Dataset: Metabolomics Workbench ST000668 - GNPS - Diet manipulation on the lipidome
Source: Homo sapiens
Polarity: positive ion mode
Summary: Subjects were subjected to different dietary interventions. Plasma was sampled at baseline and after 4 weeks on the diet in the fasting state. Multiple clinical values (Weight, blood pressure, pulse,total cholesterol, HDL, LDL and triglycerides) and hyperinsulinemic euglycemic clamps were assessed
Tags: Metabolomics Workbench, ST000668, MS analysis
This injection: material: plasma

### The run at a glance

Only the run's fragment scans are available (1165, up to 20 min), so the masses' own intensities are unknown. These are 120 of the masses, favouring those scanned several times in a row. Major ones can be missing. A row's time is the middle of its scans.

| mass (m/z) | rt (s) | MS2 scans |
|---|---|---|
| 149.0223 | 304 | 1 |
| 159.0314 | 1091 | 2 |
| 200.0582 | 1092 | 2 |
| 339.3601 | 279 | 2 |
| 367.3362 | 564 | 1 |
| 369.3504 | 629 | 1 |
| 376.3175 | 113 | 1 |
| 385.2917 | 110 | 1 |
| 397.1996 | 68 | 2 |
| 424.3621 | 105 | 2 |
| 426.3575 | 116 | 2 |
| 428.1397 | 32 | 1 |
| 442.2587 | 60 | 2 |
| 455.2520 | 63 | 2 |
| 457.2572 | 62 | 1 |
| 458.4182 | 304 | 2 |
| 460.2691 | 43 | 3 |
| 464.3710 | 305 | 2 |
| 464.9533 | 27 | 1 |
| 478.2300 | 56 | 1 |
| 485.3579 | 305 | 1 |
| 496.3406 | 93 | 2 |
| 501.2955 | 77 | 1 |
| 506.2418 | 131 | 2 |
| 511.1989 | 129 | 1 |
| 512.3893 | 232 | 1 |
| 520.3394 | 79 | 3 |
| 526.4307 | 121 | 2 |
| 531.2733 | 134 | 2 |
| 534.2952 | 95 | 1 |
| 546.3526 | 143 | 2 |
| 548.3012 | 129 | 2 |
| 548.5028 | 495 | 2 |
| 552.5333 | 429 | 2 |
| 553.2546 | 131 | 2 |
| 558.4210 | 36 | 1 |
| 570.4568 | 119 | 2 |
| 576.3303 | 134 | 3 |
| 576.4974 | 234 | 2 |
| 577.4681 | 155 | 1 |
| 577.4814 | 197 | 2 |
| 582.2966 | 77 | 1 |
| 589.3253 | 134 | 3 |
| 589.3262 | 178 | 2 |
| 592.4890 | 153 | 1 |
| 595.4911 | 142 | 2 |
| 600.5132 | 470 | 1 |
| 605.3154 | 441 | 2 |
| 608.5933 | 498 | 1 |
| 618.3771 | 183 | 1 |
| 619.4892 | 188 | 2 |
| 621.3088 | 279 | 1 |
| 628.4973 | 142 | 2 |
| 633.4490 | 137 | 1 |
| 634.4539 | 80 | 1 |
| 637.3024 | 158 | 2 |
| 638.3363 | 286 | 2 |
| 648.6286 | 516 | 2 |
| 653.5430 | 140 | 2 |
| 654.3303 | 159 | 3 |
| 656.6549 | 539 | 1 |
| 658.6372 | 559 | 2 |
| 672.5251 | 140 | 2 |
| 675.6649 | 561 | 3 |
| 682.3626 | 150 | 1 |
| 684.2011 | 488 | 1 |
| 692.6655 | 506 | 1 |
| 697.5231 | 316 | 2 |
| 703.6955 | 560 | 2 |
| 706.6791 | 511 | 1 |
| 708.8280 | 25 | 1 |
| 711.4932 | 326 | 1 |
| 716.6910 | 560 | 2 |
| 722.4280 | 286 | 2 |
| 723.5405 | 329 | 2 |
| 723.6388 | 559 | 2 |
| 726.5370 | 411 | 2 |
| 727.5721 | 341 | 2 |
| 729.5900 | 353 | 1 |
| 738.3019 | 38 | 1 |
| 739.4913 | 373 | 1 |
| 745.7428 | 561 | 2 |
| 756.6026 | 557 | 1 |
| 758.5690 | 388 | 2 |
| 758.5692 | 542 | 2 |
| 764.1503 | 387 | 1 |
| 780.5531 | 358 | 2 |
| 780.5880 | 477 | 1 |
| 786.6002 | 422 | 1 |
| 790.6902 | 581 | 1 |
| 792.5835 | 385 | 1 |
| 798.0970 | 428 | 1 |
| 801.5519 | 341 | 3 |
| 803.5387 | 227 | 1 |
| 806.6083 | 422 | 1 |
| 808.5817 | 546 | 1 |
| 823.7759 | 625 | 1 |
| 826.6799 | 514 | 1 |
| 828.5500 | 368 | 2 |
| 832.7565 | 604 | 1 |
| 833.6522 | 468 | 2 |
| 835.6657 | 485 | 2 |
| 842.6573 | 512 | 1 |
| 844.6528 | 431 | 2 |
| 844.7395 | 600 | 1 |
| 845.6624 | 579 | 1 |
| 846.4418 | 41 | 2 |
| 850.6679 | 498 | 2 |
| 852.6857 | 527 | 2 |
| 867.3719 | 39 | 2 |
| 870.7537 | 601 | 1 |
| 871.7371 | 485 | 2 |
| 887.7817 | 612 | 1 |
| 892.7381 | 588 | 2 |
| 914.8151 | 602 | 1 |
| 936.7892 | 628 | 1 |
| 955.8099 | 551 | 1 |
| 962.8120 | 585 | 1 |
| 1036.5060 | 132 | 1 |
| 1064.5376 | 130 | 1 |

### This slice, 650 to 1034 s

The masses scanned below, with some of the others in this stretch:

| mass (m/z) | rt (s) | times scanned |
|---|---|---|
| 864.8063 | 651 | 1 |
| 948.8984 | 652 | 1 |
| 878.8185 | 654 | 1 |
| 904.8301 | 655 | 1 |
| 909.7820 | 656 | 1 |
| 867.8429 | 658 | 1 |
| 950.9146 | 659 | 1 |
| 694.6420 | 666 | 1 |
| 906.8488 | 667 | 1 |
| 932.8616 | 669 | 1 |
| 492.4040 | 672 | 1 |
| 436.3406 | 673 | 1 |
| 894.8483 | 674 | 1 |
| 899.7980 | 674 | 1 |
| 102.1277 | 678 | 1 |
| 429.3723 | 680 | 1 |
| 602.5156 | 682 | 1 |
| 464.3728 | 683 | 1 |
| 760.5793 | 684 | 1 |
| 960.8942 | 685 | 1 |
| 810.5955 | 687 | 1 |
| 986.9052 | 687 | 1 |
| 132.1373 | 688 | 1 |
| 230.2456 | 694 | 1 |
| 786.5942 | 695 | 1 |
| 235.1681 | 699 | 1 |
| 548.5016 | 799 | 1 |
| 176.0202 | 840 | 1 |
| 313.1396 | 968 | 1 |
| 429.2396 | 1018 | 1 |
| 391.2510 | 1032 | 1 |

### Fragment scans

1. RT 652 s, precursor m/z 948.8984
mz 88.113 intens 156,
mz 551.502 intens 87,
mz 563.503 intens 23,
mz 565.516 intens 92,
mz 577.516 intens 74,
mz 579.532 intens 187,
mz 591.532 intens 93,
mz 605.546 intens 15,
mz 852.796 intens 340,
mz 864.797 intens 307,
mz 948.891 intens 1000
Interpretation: Tentative composition C60H118NO6+. Confidence 0.71.
Annotated peaks: 551.502: C35H67O4+; 563.503: C36H67O4+; 565.516: C36H69O4+; 577.516: C37H69O4+; 579.532: C37H71O4+; 591.532: C38H71O4+; 605.546: C39H73O4+; 852.796: C53H106NO6+ (C7H12 lost); 864.797: C54H106NO6+ (C6H12 lost); 948.891: precursor

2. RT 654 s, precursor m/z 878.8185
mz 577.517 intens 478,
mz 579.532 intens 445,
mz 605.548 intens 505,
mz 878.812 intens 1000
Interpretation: triacylglycerol; TG 52:1; C55H104O6; [M+NH4]+. Only the total of carbons and double bonds is known.
Annotated peaks: 577.517: C37H69O4+; 579.532: C37H71O4+; 605.548: C39H73O4+; 878.812: precursor

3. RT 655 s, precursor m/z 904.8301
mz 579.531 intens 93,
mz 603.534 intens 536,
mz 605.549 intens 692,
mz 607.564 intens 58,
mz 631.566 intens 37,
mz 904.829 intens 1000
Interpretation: Lipid: TG 54:2 (C57H106O6, [M+NH4]+). Sum composition; the individual chains are not resolved.
Annotated peaks: 579.531: C37H71O4+; 603.534: C39H71O4+; 605.549: C39H73O4+; 607.564: C39H75O4+; 631.566: C41H75O4+; 904.829: precursor

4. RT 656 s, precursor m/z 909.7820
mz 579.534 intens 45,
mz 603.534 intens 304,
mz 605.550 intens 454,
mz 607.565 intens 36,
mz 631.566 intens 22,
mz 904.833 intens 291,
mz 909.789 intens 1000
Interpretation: Appears at about the same time as scan 3, and together they fit one molecule, C57H106O6, as [M+NH4]+ there and [M+Na]+ here. That would make the ion C57H106NaO6+.

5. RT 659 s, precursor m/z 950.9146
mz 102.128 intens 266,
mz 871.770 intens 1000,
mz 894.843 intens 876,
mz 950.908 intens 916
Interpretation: Ion formula C60H120NO6+; adduct and structure open. Confidence 0.92. Likely class: Glycerolipids. A better scan would help confirm this.
Annotated peaks: 894.843: C56H112NO6+ (C4H8 lost); 950.908: precursor

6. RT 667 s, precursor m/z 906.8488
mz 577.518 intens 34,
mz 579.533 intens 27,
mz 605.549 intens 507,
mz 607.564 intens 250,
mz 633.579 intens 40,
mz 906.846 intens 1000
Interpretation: [M+NH4]+ of TG 54:1, C57H108O6 (rule-based lipid annotation). Only the total of carbons and double bonds is known.
Annotated peaks: 577.518: C37H69O4+; 579.533: C37H71O4+; 605.549: C39H73O4+; 607.564: C39H75O4+; 633.579: C41H77O4+; 906.846: precursor

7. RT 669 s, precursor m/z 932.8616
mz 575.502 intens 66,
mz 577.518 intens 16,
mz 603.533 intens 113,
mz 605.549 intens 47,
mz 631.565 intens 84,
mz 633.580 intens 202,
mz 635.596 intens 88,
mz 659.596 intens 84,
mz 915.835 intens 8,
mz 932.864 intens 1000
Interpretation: Level 3: TG 56:2 | C59H110O6 | [M+NH4]+.
Annotated peaks: 575.502: C37H67O4+; 577.518: C37H69O4+; 603.533: C39H71O4+; 605.549: C39H73O4+; 631.565: C41H75O4+; 633.580: C41H77O4+; 635.596: C41H79O4+; 659.596: C43H79O4+; 915.835: C59H111O6+ (NH3 lost); 932.864: precursor

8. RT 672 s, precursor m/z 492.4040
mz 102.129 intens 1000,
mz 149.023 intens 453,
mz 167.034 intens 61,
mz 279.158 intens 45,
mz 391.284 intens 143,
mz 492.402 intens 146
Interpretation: Tentative composition C30H54NO4+. This spectrum alone may not be enough to confirm it. Confidence 0.78.
Annotated peaks: 149.023: C8H5O3+; 167.034: C8H7O4+; 279.158: C16H23O4+; 391.284: C24H39O4+; 492.402: precursor

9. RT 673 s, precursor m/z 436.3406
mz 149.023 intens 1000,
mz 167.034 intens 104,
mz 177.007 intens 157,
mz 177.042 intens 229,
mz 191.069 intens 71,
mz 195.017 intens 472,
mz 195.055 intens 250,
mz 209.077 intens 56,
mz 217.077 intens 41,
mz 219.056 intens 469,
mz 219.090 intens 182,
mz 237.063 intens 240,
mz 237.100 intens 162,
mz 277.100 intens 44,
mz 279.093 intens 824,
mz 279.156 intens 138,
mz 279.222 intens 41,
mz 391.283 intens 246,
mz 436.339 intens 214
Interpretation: Ion formula C26H46NO4+; adduct and structure open. A better scan would help confirm this. Some main peaks are unassigned, so the spectrum may be mixed.

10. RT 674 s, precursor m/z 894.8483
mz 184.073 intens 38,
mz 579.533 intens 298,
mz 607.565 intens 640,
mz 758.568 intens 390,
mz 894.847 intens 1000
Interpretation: Level 3: TG 53:0 | C56H108O6 | [M+NH4]+. Only the total of carbons and double bonds is known.
Annotated peaks: 579.533: C37H71O4+; 607.565: C39H75O4+; 894.847: precursor

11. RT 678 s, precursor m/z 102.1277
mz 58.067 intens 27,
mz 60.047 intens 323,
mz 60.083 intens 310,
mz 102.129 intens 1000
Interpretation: Tentative composition C6H16N+.

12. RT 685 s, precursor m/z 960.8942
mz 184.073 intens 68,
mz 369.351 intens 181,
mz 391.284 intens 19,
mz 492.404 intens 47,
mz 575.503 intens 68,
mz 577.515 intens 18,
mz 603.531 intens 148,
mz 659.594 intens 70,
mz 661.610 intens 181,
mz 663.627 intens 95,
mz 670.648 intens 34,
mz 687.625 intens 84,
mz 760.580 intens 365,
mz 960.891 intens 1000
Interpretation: [M+NH4]+ of TG 58:2, C61H114O6 (rule-based lipid annotation). Sum composition; the individual chains are not resolved.
Annotated peaks: 369.351: C27H45+; 391.284: C24H39O4+; 492.404: C30H54NO4+; 575.503: C37H67O4+; 577.515: C37H69O4+; 603.531: C39H71O4+; 659.594: C43H79O4+; 661.610: C43H81O4+; 663.627: C43H83O4+; 670.648: C45H84NO2+; 687.625: C45H83O4+; 960.891: precursor

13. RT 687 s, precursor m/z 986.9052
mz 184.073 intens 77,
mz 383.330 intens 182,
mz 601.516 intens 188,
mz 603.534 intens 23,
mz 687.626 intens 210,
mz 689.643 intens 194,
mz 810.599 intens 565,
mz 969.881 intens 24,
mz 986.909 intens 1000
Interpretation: triacylglycerol; TG 60:3; C63H116O6; [M+NH4]+. Only the total of carbons and double bonds is known.
Annotated peaks: 383.330: C27H43O+; 601.516: C39H69O4+; 603.534: C39H71O4+; 687.626: C45H83O4+; 689.643: C45H85O4+; 969.881: C63H117O6+ (NH3 lost); 986.909: precursor

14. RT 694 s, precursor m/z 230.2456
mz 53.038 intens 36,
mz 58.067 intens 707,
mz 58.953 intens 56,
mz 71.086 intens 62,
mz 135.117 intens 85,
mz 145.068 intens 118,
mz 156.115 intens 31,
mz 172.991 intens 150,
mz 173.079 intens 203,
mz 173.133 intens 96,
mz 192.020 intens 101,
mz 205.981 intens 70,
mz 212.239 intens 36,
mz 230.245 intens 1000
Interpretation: Unassigned.

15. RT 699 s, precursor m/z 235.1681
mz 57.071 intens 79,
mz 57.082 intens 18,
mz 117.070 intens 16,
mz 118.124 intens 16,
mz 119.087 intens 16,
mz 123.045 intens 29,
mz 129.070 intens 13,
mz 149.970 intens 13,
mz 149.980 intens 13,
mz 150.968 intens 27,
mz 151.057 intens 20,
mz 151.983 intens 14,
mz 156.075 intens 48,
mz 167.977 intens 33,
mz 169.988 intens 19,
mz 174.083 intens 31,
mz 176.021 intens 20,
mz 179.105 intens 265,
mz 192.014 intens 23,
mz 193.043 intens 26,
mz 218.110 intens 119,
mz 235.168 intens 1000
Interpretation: Tentative composition C15H23O2+. This spectrum alone may not be enough to confirm it.

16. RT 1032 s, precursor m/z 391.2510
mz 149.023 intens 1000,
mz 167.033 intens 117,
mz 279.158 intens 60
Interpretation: Tentative formulas, best first: C20H39O5S+, score 0.29.

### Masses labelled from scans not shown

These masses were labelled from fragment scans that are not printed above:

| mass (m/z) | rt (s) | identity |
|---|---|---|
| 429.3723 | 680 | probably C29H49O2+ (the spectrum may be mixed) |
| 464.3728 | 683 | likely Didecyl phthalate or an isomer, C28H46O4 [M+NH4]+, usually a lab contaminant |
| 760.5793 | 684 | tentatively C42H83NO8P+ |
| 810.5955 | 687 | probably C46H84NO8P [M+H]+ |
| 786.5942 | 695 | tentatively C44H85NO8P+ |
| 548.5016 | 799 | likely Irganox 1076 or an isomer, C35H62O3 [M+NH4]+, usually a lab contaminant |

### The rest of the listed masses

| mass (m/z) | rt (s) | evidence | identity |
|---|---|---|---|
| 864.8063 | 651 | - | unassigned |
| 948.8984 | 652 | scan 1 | tentatively C60H118NO6+ |
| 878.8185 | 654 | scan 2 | TG 52:1, C55H104O6 [M+NH4]+ |
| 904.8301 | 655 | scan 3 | TG 54:2, C57H106O6 [M+NH4]+ |
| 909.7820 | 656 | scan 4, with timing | probably [M+Na]+ of the molecule that gives 904.8301 (TG 54:2) |
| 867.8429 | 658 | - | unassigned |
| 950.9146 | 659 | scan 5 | probably C60H120NO6+ |
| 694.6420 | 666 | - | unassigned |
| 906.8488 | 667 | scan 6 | TG 54:1, C57H108O6 [M+NH4]+ |
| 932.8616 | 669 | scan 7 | TG 56:2, C59H110O6 [M+NH4]+ |
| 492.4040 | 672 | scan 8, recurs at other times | tentatively C30H54NO4+ (perhaps background, or a peak's tail) |
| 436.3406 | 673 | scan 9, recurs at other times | probably C26H46NO4+ (the spectrum may be mixed) (perhaps background, or a peak's tail) |
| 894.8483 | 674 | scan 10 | TG 53:0, C56H108O6 [M+NH4]+ |
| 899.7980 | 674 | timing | probably [M+Na]+ of the molecule that gives 894.8483 (TG 53:0) |
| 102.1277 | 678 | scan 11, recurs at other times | tentatively C6H16N+ (perhaps background, or a peak's tail) |
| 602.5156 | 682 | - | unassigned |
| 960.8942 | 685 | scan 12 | TG 58:2, C61H114O6 [M+NH4]+ |
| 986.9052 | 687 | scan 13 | TG 60:3, C63H116O6 [M+NH4]+ |
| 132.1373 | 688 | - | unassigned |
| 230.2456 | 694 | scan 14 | unassigned |
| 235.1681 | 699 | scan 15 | tentatively C15H23O2+ |
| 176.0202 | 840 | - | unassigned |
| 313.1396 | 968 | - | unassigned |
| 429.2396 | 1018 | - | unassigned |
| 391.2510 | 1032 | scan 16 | unassigned |

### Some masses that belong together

- At 655 s, 2 masses probably come from one molecule, TG 54:2 (C57H106O6): 904.8301 [M+NH4]+ and 909.7820 [M+Na]+.
- At 674 s, 2 masses probably come from one molecule, TG 53:0 (C56H108O6): 894.8483 [M+NH4]+ and 899.7980 [M+Na]+.